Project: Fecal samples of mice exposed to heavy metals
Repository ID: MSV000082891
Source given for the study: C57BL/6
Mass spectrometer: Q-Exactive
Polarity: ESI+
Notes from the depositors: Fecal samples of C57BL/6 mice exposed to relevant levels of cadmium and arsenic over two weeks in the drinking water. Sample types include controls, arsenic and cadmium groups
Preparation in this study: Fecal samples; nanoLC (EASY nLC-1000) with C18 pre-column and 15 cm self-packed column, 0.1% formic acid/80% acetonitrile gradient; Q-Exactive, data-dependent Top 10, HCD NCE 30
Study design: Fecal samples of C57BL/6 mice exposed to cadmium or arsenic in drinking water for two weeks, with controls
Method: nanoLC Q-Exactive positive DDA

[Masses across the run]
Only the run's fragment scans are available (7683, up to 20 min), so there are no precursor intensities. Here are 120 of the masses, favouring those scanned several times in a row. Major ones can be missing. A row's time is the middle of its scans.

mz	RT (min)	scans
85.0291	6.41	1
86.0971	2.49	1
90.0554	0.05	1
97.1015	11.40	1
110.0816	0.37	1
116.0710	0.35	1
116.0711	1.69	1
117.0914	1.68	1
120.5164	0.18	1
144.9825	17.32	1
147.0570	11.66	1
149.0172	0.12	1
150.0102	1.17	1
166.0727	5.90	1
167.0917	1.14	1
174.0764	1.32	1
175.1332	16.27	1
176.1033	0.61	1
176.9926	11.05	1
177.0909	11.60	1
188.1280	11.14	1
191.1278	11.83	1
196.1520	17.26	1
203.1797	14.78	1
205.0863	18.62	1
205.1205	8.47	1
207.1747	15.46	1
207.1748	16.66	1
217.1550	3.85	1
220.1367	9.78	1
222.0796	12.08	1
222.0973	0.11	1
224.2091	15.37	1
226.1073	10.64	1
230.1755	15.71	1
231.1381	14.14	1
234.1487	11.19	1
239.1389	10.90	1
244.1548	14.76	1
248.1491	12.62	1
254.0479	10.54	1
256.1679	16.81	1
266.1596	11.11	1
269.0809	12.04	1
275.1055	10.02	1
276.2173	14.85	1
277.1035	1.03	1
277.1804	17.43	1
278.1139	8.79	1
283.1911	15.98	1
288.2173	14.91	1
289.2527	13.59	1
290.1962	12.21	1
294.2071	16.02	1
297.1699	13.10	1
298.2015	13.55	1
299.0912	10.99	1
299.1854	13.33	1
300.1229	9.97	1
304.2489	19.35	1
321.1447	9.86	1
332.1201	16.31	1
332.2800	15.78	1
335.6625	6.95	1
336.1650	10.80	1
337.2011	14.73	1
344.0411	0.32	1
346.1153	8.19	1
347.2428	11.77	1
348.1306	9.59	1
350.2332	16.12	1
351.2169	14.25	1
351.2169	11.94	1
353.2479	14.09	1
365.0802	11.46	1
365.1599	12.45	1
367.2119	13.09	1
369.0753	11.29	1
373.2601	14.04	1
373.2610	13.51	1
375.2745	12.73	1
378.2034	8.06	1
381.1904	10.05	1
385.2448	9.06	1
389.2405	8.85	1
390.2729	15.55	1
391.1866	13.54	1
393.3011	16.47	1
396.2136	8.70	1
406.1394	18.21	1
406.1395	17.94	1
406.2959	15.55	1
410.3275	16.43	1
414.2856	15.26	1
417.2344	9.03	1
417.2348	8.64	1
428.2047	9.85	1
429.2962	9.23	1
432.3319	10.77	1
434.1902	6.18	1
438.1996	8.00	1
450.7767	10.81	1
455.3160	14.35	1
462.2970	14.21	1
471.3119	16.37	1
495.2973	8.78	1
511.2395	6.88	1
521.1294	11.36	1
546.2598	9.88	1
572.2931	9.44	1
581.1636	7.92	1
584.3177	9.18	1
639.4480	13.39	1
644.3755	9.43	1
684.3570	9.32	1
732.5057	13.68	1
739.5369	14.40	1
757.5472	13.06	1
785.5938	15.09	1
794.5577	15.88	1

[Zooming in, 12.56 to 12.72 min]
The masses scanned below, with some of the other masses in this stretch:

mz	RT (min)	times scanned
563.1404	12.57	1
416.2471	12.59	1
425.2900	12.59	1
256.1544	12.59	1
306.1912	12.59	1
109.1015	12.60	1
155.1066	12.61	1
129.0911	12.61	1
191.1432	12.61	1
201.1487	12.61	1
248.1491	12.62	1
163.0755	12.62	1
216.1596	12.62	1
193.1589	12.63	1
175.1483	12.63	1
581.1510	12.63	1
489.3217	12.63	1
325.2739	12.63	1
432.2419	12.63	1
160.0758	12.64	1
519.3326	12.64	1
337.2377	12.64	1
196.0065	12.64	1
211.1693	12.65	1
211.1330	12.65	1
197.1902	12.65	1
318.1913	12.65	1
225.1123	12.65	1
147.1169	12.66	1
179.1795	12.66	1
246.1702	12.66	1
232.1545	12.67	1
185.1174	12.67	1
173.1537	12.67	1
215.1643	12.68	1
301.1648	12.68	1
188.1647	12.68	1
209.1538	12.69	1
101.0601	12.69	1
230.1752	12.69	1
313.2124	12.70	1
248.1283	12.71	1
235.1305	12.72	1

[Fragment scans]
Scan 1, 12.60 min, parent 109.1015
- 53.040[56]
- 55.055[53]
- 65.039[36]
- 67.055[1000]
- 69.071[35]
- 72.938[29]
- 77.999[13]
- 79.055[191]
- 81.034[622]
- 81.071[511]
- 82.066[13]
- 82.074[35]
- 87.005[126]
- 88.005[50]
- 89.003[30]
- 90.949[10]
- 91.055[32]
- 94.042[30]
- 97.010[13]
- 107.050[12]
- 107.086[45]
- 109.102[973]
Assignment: Ion formula C8H13+; adduct and structure open. (p = 0.97).
Fragment ions:
53.040 C4H5+ (loss of C4H8)
55.055 C4H7+ (loss of C4H6)
67.055 C5H7+ (loss of C3H6)
79.055 C6H7+ (loss of C2H6)
81.071 C6H9+ (loss of C2H4)
109.102 precursor

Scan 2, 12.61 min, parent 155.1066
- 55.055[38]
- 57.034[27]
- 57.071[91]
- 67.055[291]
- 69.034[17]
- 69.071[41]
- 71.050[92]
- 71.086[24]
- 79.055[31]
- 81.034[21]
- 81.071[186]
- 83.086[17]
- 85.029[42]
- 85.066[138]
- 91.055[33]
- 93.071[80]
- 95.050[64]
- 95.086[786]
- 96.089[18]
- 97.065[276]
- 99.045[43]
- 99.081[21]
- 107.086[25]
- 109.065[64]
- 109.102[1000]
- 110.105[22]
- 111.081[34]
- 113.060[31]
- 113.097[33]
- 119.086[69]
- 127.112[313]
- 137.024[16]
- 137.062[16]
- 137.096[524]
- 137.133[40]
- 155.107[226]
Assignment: C9H15O2+; most likely C9H14O2 as [M+H]+. No structure assigned. (p = 0.90). Class: Lactones.
Candidates for C9H14O2 [M+H]+, with the chance of each:
15% 5-pent-1-enyloxolan-2-one, CCCC=CC1CCC(=O)O1
3% 5-(3-methylbut-1-enyl)oxolan-2-one, CC(C)C=CC1CCC(=O)O1
82% not listed
Fragment ions:
57.071 C4H9+ (loss of C5H6O2)
67.055 C5H7+ (loss of C4H8O2)
69.071 C5H9+ (loss of C4H6O2)
71.050 C4H7O+ (loss of C5H8O)
81.071 C6H9+ (loss of C3H6O2)
85.029 C4H5O2+ (loss of C5H10)
85.066 C5H9O+ (loss of C4H6O)
93.071 C7H9+ (loss of C2H6O2)
95.050 C6H7O+ (loss of C3H8O)
95.086 C7H11+ (loss of C2H4O2)
97.065 C6H9O+ (loss of C3H6O)
99.045 C5H7O2+ (loss of C4H8)
109.065 C7H9O+ (loss of C2H6O)
109.102 C8H13+ (loss of CH2O2)
119.086 C9H11+ (loss of 2 H2O)
127.112 C8H15O+ (loss of CO)
137.096 C9H13O+ (loss of H2O)
155.107 precursor

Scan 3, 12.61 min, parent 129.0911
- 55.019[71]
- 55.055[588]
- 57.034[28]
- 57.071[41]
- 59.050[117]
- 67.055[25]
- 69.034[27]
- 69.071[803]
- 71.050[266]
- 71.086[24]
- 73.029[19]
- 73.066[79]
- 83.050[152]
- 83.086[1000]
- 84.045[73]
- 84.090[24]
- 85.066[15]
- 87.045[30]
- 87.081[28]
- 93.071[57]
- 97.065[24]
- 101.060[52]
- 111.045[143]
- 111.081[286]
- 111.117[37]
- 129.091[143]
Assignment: C7H13O2+; most likely C7H12O2 as [M+H]+. No structure assigned. (p = 0.91).
Fragment ions:
55.019 C3H3O+ (loss of C4H10O)
55.055 C4H7+ (loss of C3H6O2)
57.071 C4H9+ (loss of C3H4O2)
59.050 C3H7O+ (loss of C4H6O)
69.071 C5H9+ (loss of C2H4O2)
71.050 C4H7O+ (loss of C3H6O)
73.066 C4H9O+ (loss of C3H4O)
83.050 C5H7O+ (loss of C2H6O)
83.086 C6H11+ (loss of CH2O2)
93.071 C7H9+ (loss of 2 H2O)
101.060 C5H9O2+ (loss of C2H4)
111.081 C7H11O+ (loss of H2O)
129.091 precursor

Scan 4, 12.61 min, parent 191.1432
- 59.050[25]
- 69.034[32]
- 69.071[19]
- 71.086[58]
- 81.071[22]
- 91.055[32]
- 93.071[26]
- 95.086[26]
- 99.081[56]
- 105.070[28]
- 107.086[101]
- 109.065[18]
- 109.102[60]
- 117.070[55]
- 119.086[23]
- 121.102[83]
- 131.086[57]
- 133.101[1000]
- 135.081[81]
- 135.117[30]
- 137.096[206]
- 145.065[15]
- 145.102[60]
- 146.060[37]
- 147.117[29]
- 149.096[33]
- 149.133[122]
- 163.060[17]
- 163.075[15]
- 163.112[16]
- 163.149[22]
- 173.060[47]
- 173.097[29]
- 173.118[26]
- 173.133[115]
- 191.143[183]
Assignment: Ion formula C13H19O+; adduct and structure open. (p = 1.00).
Fragment ions:
71.086 C5H11+ (loss of C8H8O)
99.081 C6H11O+ (loss of C7H8)
107.086 C8H11+ (loss of C5H8O)
109.102 C8H13+ (loss of C5H6O)
117.070 C9H9+ (loss of C4H10O)
121.102 C9H13+ (loss of C4H6O)
131.086 C10H11+ (loss of C3H8O)
133.101 C10H13+ (loss of C3H6O)
135.081 C9H11O+ (loss of C4H8)
137.096 C9H13O+ (loss of C4H6)
145.102 C11H13+ (loss of C2H6O)
149.133 C11H17+ (loss of C2H2O)
173.133 C13H17+ (loss of H2O)
191.143 precursor

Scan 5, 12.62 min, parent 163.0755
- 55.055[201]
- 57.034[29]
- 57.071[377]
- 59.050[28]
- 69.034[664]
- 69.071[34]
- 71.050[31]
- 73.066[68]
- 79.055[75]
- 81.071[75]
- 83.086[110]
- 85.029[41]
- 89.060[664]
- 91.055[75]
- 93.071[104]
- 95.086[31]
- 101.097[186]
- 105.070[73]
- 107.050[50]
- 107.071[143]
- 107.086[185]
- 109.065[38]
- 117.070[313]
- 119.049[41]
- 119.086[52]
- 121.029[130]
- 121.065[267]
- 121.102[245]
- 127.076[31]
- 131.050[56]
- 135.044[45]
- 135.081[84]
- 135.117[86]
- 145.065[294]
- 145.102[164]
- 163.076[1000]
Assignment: Ion formula C10H11O2+; adduct and structure open. (p = 1.00).
Fragment ions:
55.055 C4H7+ (loss of C6H4O2)
57.034 C3H5O+ (loss of C7H6O)
59.050 C3H7O+ (loss of C7H4O)
69.034 C4H5O+ (loss of C6H6O)
71.050 C4H7O+ (loss of C6H4O)
79.055 C6H7+ (loss of C4H4O2)
81.071 C6H9+ (loss of C4H2O2)
85.029 C4H5O2+ (loss of C6H6)
91.055 C7H7+ (loss of C3H4O2)
93.071 C7H9+ (loss of C3H2O2)
105.070 C8H9+ (loss of C2H2O2)
107.050 C7H7O+ (loss of C3H4O)
107.086 C8H11+ (loss of C2O2)
109.065 C7H9O+ (loss of C3H2O)
117.070 C9H9+ (loss of CH2O2)
119.049 C8H7O+ (loss of C2H4O)
119.086 C9H11+ (loss of CO2)
121.029 C7H5O2+ (loss of C3H6)
121.065 C8H9O+ (loss of C2H2O)
131.050 C9H7O+ (loss of CH4O)
135.044 C8H7O2+ (loss of C2H4)
135.081 C9H11O+ (loss of CO)
145.065 C10H9O+ (loss of H2O)
163.076 precursor

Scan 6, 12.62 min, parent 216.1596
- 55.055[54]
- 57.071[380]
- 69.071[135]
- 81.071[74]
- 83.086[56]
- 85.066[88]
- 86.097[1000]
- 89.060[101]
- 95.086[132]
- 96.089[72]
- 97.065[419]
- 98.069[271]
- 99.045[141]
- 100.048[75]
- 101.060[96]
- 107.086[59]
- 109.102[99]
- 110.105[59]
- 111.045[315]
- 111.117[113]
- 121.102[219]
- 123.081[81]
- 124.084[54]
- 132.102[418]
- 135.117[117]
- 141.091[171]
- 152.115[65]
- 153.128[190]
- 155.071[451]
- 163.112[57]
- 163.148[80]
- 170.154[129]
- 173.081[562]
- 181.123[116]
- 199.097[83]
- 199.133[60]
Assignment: C11H22NO3+; most likely C11H21NO3 as [M+H]+. No structure assigned. (p = 0.98).
Fragment ions:
55.055 C4H7+ (loss of C7H15NO3)
57.071 C4H9+ (loss of C7H13NO3)
69.071 C5H9+ (loss of C6H13NO3)
81.071 C6H9+ (loss of C5H13NO3)
83.086 C6H11+ (loss of C5H11NO3)
85.066 C5H9O+ (loss of C6H13NO2)
86.097 C5H12N+ (loss of C6H10O3)
95.086 C7H11+ (loss of C4H11NO3)
97.065 C6H9O+ (loss of C5H13NO2)
99.045 C5H7O2+ (loss of C6H15NO)
101.060 C5H9O2+ (loss of C6H13NO)
107.086 C8H11+
109.102 C8H13+ (loss of C3H9NO3)
111.045 C6H7O2+
111.117 C8H15+ (loss of C3H7NO3)
121.102 C9H13+
123.081 C8H11O+
132.102 C6H14NO2+ (loss of C5H8O)
135.117 C10H15+
141.091 C8H13O2+ (loss of C3H9NO)
153.128 C10H17O+ (loss of CH5NO2)
163.112 C11H15O+ (loss of 2 H2O + NH3)
170.154 C10H20NO+ (loss of CH2O2)
181.123 C11H17O2+ (loss of H2O + NH3)
199.133 C11H19O3+ (loss of NH3)

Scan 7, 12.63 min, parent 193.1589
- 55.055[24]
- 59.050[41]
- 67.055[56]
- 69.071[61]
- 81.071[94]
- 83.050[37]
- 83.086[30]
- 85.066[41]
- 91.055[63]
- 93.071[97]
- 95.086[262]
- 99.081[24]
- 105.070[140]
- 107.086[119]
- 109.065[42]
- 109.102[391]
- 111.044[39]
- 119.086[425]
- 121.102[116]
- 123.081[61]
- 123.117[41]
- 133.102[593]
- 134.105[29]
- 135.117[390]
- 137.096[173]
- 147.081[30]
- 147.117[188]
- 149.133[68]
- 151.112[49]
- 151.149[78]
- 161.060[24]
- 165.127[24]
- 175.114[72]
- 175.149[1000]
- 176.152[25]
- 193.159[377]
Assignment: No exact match. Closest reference: 12-Hydroxy lauric acid, O=C(O)CCCCCCCCCCCO ([M+H-2H2O]+ 181.1587), shifted by +12.0000 (+C). Ion formula C13H21O+. The formula is firmer than the structure.
Fragment ions:
55.055 C4H7+ (loss of C9H14O)
59.050 C3H7O+ (loss of C10H14)
67.055 C5H7+ (loss of C8H14O)
69.071 C5H9+ (loss of C8H12O)
81.071 C6H9+ (loss of C7H12O)
83.050 C5H7O+ (loss of C8H14)
83.086 C6H11+ (loss of C7H10O)
85.066 C5H9O+ (loss of C8H12)
91.055 C7H7+ (loss of C6H14O)
93.071 C7H9+ (loss of C6H12O)
95.086 C7H11+ (loss of C6H10O)
99.081 C6H11O+ (loss of C7H10)
105.070 C8H9+ (loss of C5H12O)
107.086 C8H11+ (loss of C5H10O)
109.065 C7H9O+ (loss of C6H12)
109.102 C8H13+ (loss of C5H8O)
119.086 C9H11+ (loss of C4H10O)
121.102 C9H13+ (loss of C4H8O)
123.081 C8H11O+ (loss of C5H10)
123.117 C9H15+ (loss of C4H6O)
133.102 C10H13+ (loss of C3H8O)
135.117 C10H15+ (loss of C3H6O)
137.096 C9H13O+ (loss of C4H8)
147.117 C11H15+ (loss of C2H6O)
149.133 C11H17+ (loss of C2H4O)
151.112 C10H15O+ (loss of C3H6)
151.149 C11H19+ (loss of C2H2O)
175.149 C13H19+ (loss of H2O)
193.159 precursor

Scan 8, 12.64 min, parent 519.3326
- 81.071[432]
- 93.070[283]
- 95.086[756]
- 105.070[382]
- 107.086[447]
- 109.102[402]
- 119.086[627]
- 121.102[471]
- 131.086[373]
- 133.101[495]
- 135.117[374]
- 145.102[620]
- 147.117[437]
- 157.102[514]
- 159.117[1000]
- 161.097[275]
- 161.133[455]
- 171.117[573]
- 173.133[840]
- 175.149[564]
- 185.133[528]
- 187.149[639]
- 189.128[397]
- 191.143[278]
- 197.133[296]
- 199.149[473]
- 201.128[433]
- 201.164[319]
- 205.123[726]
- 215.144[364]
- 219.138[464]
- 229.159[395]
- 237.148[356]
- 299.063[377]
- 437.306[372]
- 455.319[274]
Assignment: C30H47O7+; most likely C30H46O7 as [M+H]+. No structure assigned. (p = 0.93).
Fragment ions:
81.071 C6H9+
93.070 C7H9+
95.086 C7H11+
105.070 C8H9+
107.086 C8H11+
109.102 C8H13+
119.086 C9H11+
121.102 C9H13+
131.086 C10H11+
133.101 C10H13+
135.117 C10H15+
145.102 C11H13+
147.117 C11H15+
157.102 C12H13+
159.117 C12H15+
161.097 C11H13O+
161.133 C12H17+
171.117 C13H15+
173.133 C13H17+
175.149 C13H19+
185.133 C14H17+
187.149 C14H19+
189.128 C13H17O+
191.143 C13H19O+
197.133 C15H17+
199.149 C15H19+
201.128 C14H17O+
201.164 C15H21+
205.123 C13H17O2+
215.144 C15H19O+
219.138 C14H19O2+
229.159 C16H21O+
437.306 C29H41O3+
455.319 C29H43O4+ (loss of CH2O2 + H2O)

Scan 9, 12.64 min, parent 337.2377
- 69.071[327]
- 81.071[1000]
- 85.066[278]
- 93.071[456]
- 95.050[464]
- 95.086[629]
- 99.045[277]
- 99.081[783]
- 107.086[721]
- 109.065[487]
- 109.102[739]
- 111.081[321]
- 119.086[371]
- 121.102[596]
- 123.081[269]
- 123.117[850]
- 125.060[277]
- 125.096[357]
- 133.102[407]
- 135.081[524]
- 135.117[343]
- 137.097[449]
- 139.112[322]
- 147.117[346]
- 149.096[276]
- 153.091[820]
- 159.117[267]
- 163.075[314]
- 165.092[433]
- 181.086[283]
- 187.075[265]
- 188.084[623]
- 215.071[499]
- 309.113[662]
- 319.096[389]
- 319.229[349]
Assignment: Ion formula C20H33O4+; adduct and structure open. (p = 1.00).
Fragment ions:
69.071 C5H9+
81.071 C6H9+
85.066 C5H9O+
93.071 C7H9+
95.050 C6H7O+
95.086 C7H11+
99.045 C5H7O2+
99.081 C6H11O+
107.086 C8H11+
109.065 C7H9O+
109.102 C8H13+
111.081 C7H11O+
119.086 C9H11+
121.102 C9H13+
123.081 C8H11O+
123.117 C9H15+
125.060 C7H9O2+
125.096 C8H13O+
133.102 C10H13+
135.081 C9H11O+
135.117 C10H15+
137.097 C9H13O+
139.112 C9H15O+ (loss of C11H18O3)
147.117 C11H15+ (loss of C9H18O4)
149.096 C10H13O+ (loss of C10H20O3)
153.091 C9H13O2+ (loss of C11H20O2)
159.117 C12H15+ (loss of C8H18O4)
163.075 C10H11O2+ (loss of C10H22O2)
165.092 C10H13O2+ (loss of C10H20O2)
181.086 C10H13O3+ (loss of C10H20O)
319.229 C20H31O3+ (loss of H2O)

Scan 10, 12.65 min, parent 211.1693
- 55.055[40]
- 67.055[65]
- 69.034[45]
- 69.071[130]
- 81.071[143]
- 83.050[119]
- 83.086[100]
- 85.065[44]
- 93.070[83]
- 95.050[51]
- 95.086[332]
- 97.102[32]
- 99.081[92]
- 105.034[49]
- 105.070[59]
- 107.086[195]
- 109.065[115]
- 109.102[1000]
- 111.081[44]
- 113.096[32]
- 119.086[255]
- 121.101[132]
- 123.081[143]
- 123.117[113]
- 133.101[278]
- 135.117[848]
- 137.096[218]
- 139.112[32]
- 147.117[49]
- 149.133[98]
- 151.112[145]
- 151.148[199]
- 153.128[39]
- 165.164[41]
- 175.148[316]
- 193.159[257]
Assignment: C13H23O2+; most likely C13H22O2 as [M+H]+. No structure assigned. (p = 0.83).
Fragment ions:
67.055 C5H7+ (loss of C8H16O2)
69.034 C4H5O+ (loss of C9H18O)
69.071 C5H9+ (loss of C8H14O2)
81.071 C6H9+ (loss of C7H14O2)
83.050 C5H7O+ (loss of C8H16O)
83.086 C6H11+ (loss of C7H12O2)
85.065 C5H9O+ (loss of C8H14O)
93.070 C7H9+ (loss of C6H14O2)
95.050 C6H7O+ (loss of C7H16O)
95.086 C7H11+ (loss of C6H12O2)
99.081 C6H11O+ (loss of C7H12O)
105.070 C8H9+
107.086 C8H11+ (loss of C5H12O2)
109.065 C7H9O+ (loss of C6H14O)
109.102 C8H13+ (loss of C5H10O2)
111.081 C7H11O+ (loss of C6H12O)
121.101 C9H13+ (loss of C4H10O2)
123.081 C8H11O+ (loss of C5H12O)
123.117 C9H15+ (loss of C4H8O2)
133.101 C10H13+
135.117 C10H15+ (loss of C3H8O2)
137.096 C9H13O+ (loss of C4H10O)
147.117 C11H15+
149.133 C11H17+ (loss of C2H6O2)
151.112 C10H15O+ (loss of C3H8O)
151.148 C11H19+ (loss of C2H4O2)
165.164 C12H21+ (loss of CH2O2)
175.148 C13H19+ (loss of 2 H2O)
193.159 C13H21O+ (loss of H2O)

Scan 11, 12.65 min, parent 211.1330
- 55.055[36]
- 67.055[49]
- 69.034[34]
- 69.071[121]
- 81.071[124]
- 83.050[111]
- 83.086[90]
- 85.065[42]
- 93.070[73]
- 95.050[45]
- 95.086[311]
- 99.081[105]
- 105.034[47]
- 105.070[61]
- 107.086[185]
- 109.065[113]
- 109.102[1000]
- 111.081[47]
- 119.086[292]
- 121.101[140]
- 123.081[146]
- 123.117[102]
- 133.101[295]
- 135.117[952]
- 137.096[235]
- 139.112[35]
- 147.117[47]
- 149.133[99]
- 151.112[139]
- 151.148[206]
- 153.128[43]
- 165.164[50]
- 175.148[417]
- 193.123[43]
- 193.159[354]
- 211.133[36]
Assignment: Ion formula C12H19O3+; adduct and structure open. (p = 1.00).
Fragment ions:
67.055 C5H7+ (loss of C7H12O3)
69.071 C5H9+ (loss of C7H10O3)
81.071 C6H9+ (loss of C6H10O3)
83.050 C5H7O+ (loss of C7H12O2)
83.086 C6H11+ (loss of C6H8O3)
85.065 C5H9O+ (loss of C7H10O2)
93.070 C7H9+ (loss of C5H10O3)
95.050 C6H7O+ (loss of C6H12O2)
95.086 C7H11+ (loss of C5H8O3)
99.081 C6H11O+ (loss of C6H8O2)
105.034 C7H5O+
105.070 C8H9+ (loss of C4H10O3)
107.086 C8H11+ (loss of C4H8O3)
109.065 C7H9O+ (loss of C5H10O2)
109.102 C8H13+ (loss of C4H6O3)
111.081 C7H11O+ (loss of C5H8O2)
119.086 C9H11+ (loss of C3H8O3)
121.101 C9H13+ (loss of C3H6O3)
123.081 C8H11O+ (loss of C4H8O2)
123.117 C9H15+ (loss of C3H4O3)
133.101 C10H13+ (loss of C2H6O3)
135.117 C10H15+ (loss of C2H4O3)
137.096 C9H13O+ (loss of C3H6O2)
147.117 C11H15+ (loss of CH2O2 + H2O)
149.133 C11H17+ (loss of CH2O3)
151.112 C10H15O+ (loss of C2H4O2)
153.128 C10H17O+ (loss of C2H2O2)
193.123 C12H17O2+ (loss of H2O)
211.133 precursor

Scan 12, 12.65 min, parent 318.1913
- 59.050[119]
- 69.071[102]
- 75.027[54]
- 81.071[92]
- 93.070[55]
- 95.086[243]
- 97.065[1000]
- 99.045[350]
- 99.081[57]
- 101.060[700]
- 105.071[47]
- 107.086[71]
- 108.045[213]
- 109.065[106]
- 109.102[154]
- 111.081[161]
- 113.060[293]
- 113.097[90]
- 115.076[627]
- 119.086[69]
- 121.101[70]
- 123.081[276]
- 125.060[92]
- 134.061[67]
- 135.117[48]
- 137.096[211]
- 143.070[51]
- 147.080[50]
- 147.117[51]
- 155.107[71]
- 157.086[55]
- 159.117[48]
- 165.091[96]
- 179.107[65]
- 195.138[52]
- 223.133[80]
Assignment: Ion formula C15H28NO6+; adduct and structure open. (p = 0.98).
Fragment ions:
59.050 C3H7O+
69.071 C5H9+
81.071 C6H9+
93.070 C7H9+
95.086 C7H11+
97.065 C6H9O+
99.045 C5H7O2+
99.081 C6H11O+
101.060 C5H9O2+
105.071 C8H9+
107.086 C8H11+
109.065 C7H9O+
109.102 C8H13+
111.081 C7H11O+
113.060 C6H9O2+
113.097 C7H13O+
115.076 C6H11O2+
119.086 C9H11+
121.101 C9H13+ (loss of C6H15NO6)
123.081 C8H11O+ (loss of C7H17NO5)
125.060 C7H9O2+ (loss of C8H19NO4)
135.117 C10H15+ (loss of C5H13NO6)
137.096 C9H13O+ (loss of C6H15NO5)
143.070 C7H11O3+ (loss of C8H17NO3)
147.080 C10H11O+
147.117 C11H15+
155.107 C9H15O2+ (loss of C6H13NO4)
157.086 C8H13O3+ (loss of C7H15NO3)
159.117 C12H15+
165.091 C10H13O2+
195.138 C12H19O2+ (loss of C3H9NO4)
223.133 C13H19O3+

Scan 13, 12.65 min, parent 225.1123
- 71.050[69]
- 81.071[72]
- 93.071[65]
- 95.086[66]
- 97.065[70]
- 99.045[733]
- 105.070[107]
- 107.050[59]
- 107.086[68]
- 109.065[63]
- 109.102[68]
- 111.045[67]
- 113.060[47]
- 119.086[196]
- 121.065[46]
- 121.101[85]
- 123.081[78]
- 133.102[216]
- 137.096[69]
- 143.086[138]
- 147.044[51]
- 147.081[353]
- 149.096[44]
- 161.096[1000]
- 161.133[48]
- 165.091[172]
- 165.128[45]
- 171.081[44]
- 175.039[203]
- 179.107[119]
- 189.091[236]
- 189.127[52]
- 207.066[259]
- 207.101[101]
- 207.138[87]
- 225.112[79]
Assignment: Ion formula C12H17O4+; adduct and structure open. (p = 1.00).
Fragment ions:
71.050 C4H7O+ (loss of C8H10O3)
81.071 C6H9+ (loss of C6H8O4)
93.071 C7H9+ (loss of C5H8O4)
95.086 C7H11+ (loss of C5H6O4)
97.065 C6H9O+ (loss of C6H8O3)
99.045 C5H7O2+ (loss of C7H10O2)
105.070 C8H9+ (loss of C4H8O4)
107.050 C7H7O+ (loss of C5H10O3)
107.086 C8H11+ (loss of C4H6O4)
109.065 C7H9O+ (loss of C5H8O3)
109.102 C8H13+ (loss of C4H4O4)
111.045 C6H7O2+ (loss of C6H10O2)
113.060 C6H9O2+ (loss of C6H8O2)
119.086 C9H11+ (loss of C3H6O4)
121.065 C8H9O+ (loss of C4H8O3)
121.101 C9H13+ (loss of C3H4O4)
123.081 C8H11O+ (loss of C4H6O3)
133.102 C10H13+ (loss of C2H4O4)
137.096 C9H13O+ (loss of C3H4O3)
143.086 C11H11+
147.044 C9H7O2+
147.081 C10H11O+ (loss of C2H6O3)
149.096 C10H13O+ (loss of C2H4O3)
161.096 C11H13O+ (loss of CH2O2 + H2O)
165.091 C10H13O2+ (loss of C2H4O2)
171.081 C12H11O+ (loss of 3 H2O)
179.107 C11H15O2+ (loss of CH2O2)
189.091 C12H13O2+ (loss of 2 H2O)
225.112 precursor

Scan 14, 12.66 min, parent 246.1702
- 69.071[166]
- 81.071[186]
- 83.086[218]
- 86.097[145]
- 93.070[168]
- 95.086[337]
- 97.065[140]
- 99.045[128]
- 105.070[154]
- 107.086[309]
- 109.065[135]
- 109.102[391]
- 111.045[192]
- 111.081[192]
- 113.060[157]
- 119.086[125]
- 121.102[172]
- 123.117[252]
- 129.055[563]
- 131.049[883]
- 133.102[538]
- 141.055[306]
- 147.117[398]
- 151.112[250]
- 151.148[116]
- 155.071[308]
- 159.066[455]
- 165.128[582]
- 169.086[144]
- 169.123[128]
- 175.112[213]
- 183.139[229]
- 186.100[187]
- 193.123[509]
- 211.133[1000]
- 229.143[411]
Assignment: Ion formula C12H24NO4+; adduct and structure open. (p = 1.00).
Fragment ions:
69.071 C5H9+ (loss of C7H15NO4)
81.071 C6H9+ (loss of C6H15NO4)
83.086 C6H11+ (loss of C6H13NO4)
93.070 C7H9+
95.086 C7H11+ (loss of C5H13NO4)
97.065 C6H9O+ (loss of C6H15NO3)
99.045 C5H7O2+ (loss of C7H17NO2)
105.070 C8H9+
107.086 C8H11+
109.065 C7H9O+
109.102 C8H13+ (loss of C4H11NO4)
111.045 C6H7O2+
111.081 C7H11O+ (loss of C5H13NO3)
113.060 C6H9O2+ (loss of C6H15NO2)
119.086 C9H11+
121.102 C9H13+
123.117 C9H15+ (loss of C3H9NO4)
129.055 C6H9O3+ (loss of C6H15NO)
131.049 C9H7O+
133.102 C10H13+
147.117 C11H15+
151.112 C10H15O+
151.148 C11H19+ (loss of CH5NO4)
159.066 C7H11O4+ (loss of C5H13N)
165.128 C11H17O+
169.086 C9H13O3+
169.123 C10H17O2+ (loss of C2H7NO2)
175.112 C12H15O+
183.139 C11H19O2+ (loss of CH5NO2)
193.123 C12H17O2+ (loss of 2 H2O + NH3)
211.133 C12H19O3+ (loss of H2O + NH3)

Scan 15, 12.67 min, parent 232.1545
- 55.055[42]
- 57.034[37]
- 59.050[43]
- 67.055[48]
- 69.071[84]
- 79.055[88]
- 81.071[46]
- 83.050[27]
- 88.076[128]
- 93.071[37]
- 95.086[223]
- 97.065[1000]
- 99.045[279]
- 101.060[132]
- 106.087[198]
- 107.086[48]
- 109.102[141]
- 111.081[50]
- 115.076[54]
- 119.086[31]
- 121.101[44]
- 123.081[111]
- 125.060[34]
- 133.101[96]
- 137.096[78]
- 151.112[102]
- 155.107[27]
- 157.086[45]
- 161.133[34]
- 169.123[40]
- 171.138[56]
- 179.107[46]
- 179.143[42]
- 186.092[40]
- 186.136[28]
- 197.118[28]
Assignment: C11H22NO4+; most likely C11H18O4 as [M+NH4]+. No structure assigned. (p = 0.91).
Fragment ions:
55.055 C4H7+ (loss of C7H15NO4)
59.050 C3H7O+ (loss of C8H15NO3)
67.055 C5H7+ (loss of C6H15NO4)
69.071 C5H9+ (loss of C6H13NO4)
79.055 C6H7+
81.071 C6H9+ (loss of C5H13NO4)
95.086 C7H11+ (loss of C4H11NO4)
97.065 C6H9O+ (loss of C5H13NO3)
99.045 C5H7O2+ (loss of C6H15NO2)
101.060 C5H9O2+ (loss of C6H13NO2)
107.086 C8H11+
109.102 C8H13+ (loss of C3H9NO4)
111.081 C7H11O+ (loss of C4H11NO3)
115.076 C6H11O2+ (loss of C5H11NO2)
121.101 C9H13+
123.081 C8H11O+
133.101 C10H13+
137.096 C9H13O+
151.112 C10H15O+
157.086 C8H13O3+ (loss of C3H9NO)
169.123 C10H17O2+ (loss of CH5NO2)
171.138 C10H19O2+ (loss of CH3NO2)
179.107 C11H15O2+ (loss of 2 H2O + NH3)

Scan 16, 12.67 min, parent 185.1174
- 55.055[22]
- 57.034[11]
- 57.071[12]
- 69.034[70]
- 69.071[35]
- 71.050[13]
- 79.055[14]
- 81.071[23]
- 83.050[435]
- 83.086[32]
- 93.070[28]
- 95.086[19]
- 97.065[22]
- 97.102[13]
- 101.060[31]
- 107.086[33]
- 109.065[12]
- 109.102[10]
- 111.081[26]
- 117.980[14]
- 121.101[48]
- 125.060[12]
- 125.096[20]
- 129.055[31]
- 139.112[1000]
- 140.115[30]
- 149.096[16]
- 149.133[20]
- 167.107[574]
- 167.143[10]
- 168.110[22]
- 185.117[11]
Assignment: C10H17O3+; most likely C10H16O3 as [M+H]+. No structure assigned. (p = 0.94).
Fragment ions:
69.034 C4H5O+ (loss of C6H12O2)
83.050 C5H7O+ (loss of C5H10O2)
121.101 C9H13+ (loss of CH2O2 + H2O)
139.112 C9H15O+ (loss of CH2O2)
167.107 C10H15O2+ (loss of H2O)
185.117 precursor

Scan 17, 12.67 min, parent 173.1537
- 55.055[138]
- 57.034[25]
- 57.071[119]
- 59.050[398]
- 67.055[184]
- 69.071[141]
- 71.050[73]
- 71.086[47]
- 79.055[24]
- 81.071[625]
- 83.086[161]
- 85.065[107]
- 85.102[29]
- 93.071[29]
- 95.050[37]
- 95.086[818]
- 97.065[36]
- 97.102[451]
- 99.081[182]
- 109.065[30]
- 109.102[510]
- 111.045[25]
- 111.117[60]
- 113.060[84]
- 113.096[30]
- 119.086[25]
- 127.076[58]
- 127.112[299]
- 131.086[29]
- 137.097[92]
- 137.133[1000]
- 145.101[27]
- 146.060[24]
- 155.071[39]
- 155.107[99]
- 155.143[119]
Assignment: C10H21O2+; most likely C10H20O2 as [M+H]+. No structure assigned. (p = 0.97).
Candidates for C10H20O2 [M+H]+, with the chance of each:
22% Hydroxycitronellal, CC(CC=O)CCCC(C)(C)O
5% Terpin, CC1(O)CCC(C(C)(C)O)CC1
5% P-Menthane-3,8-diol, CC1CCC(C(C)(C)O)C(O)C1
68% not listed
Fragment ions:
55.055 C4H7+ (loss of C6H14O2)
57.071 C4H9+ (loss of C6H12O2)
59.050 C3H7O+ (loss of C7H14O)
67.055 C5H7+
69.071 C5H9+ (loss of C5H12O2)
71.050 C4H7O+ (loss of C6H14O)
71.086 C5H11+ (loss of C5H10O2)
81.071 C6H9+
83.086 C6H11+ (loss of C4H10O2)
85.065 C5H9O+ (loss of C5H12O)
95.086 C7H11+
97.102 C7H13+ (loss of C3H8O2)
99.081 C6H11O+ (loss of C4H10O)
109.102 C8H13+
111.117 C8H15+ (loss of C2H6O2)
127.112 C8H15O+ (loss of C2H6O)
137.133 C10H17+ (loss of 2 H2O)
155.143 C10H19O+ (loss of H2O)

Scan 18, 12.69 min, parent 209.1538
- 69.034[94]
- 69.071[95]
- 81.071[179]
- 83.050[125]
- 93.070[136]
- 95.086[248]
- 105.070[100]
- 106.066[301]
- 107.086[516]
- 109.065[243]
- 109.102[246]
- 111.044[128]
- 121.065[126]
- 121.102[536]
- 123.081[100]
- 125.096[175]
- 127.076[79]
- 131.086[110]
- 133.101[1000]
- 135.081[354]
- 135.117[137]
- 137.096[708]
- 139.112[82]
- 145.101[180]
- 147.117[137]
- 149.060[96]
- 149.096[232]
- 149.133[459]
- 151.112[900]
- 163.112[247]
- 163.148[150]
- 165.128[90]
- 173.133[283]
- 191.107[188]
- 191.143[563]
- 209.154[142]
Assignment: Ion formula C13H21O2+; adduct and structure open. (p = 1.00).
Fragment ions:
69.034 C4H5O+ (loss of C9H16O)
69.071 C5H9+ (loss of C8H12O2)
81.071 C6H9+ (loss of C7H12O2)
83.050 C5H7O+ (loss of C8H14O)
93.070 C7H9+ (loss of C6H12O2)
95.086 C7H11+ (loss of C6H10O2)
105.070 C8H9+ (loss of C5H12O2)
107.086 C8H11+ (loss of C5H10O2)
109.065 C7H9O+ (loss of C6H12O)
109.102 C8H13+ (loss of C5H8O2)
111.044 C6H7O2+ (loss of C7H14)
121.065 C8H9O+ (loss of C5H12O)
121.102 C9H13+ (loss of C4H8O2)
123.081 C8H11O+ (loss of C5H10O)
125.096 C8H13O+ (loss of C5H8O)
127.076 C7H11O2+ (loss of C6H10)
131.086 C10H11+
133.101 C10H13+ (loss of C3H8O2)
135.081 C9H11O+ (loss of C4H10O)
135.117 C10H15+ (loss of C3H6O2)
137.096 C9H13O+ (loss of C4H8O)
139.112 C9H15O+ (loss of C4H6O)
145.101 C11H13+
147.117 C11H15+ (loss of C2H6O2)
149.096 C10H13O+ (loss of C3H8O)
149.133 C11H17+ (loss of C2H4O2)
151.112 C10H15O+ (loss of C3H6O)
163.112 C11H15O+ (loss of C2H6O)
163.148 C12H19+ (loss of CH2O2)
165.128 C11H17O+ (loss of C2H4O)
173.133 C13H17+ (loss of 2 H2O)
191.143 C13H19O+ (loss of H2O)
209.154 precursor

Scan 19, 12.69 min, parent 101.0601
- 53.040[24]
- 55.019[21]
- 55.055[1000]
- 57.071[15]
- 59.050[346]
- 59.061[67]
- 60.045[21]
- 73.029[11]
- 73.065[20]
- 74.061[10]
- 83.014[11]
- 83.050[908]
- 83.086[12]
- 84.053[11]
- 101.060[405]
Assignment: Ion formula C5H9O2+; adduct and structure open. (p = 1.00).
Fragment ions:
55.055 C4H7+ (loss of CH2O2)
59.050 C3H7O+ (loss of C2H2O)
83.050 C5H7O+ (loss of H2O)
101.060 precursor

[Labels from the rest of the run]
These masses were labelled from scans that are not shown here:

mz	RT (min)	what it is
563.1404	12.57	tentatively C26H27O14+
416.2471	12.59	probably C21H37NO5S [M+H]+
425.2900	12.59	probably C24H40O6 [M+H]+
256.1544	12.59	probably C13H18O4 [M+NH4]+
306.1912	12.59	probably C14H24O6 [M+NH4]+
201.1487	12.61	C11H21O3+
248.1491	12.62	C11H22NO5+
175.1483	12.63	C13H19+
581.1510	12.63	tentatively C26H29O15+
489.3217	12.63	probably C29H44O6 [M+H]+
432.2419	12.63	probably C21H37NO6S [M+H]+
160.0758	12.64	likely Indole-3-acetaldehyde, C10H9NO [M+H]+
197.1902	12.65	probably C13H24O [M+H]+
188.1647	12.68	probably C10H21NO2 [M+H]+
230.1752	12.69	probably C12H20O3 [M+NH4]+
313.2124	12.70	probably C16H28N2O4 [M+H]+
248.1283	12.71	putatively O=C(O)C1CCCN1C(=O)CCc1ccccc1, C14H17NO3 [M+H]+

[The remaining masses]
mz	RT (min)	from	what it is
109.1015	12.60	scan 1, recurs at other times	C8H13+ (perhaps background, or a peak's tail)
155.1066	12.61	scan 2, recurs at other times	probably C9H14O2 [M+H]+ (perhaps background, or a peak's tail)
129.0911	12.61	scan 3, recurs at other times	probably C7H12O2 [M+H]+ (perhaps background, or a peak's tail)
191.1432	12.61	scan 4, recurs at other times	C13H19O+ (perhaps background, or a peak's tail)
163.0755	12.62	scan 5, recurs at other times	C10H11O2+ (perhaps background, or a peak's tail)
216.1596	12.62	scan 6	probably C11H21NO3 [M+H]+
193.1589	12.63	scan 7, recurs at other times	C13H21O+ (perhaps background, or a peak's tail)
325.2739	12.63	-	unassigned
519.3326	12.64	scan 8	probably C30H46O7 [M+H]+
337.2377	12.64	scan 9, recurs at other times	C20H33O4+ (perhaps background, or a peak's tail)
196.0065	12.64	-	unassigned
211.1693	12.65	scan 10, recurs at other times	probably C13H22O2 [M+H]+ (perhaps background, or a peak's tail)
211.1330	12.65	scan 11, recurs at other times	C12H19O3+ (perhaps background, or a peak's tail)
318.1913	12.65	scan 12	C15H28NO6+
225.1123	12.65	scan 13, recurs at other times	C12H17O4+ (perhaps background, or a peak's tail)
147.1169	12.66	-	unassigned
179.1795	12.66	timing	probably [M+H-H2O]+ of the molecule that gives 197.1902 (C13H24O)
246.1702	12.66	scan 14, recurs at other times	C12H24NO4+ (perhaps background, or a peak's tail)
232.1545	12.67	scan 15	probably C11H18O4 [M+NH4]+
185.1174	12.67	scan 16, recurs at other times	probably C10H16O3 [M+H]+ (perhaps background, or a peak's tail)
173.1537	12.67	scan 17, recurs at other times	probably C10H20O2 [M+H]+ (perhaps background, or a peak's tail)
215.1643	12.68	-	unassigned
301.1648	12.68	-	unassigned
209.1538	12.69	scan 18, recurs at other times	C13H21O2+ (perhaps background, or a peak's tail)
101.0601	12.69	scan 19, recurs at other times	C5H9O2+ (perhaps background, or a peak's tail)
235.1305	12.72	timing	probably [M+Na]+ of the molecule that gives 230.1752 (C12H20O3)

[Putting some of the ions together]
- At 12.65 min, 2 masses probably come from one molecule, C13H24O: 197.1902 [M+H]+ and 179.1795 [M+H-H2O]+.
- At 12.69 min, 2 masses probably come from one molecule, C12H20O3: 230.1752 [M+NH4]+ and 235.1305 [M+Na]+.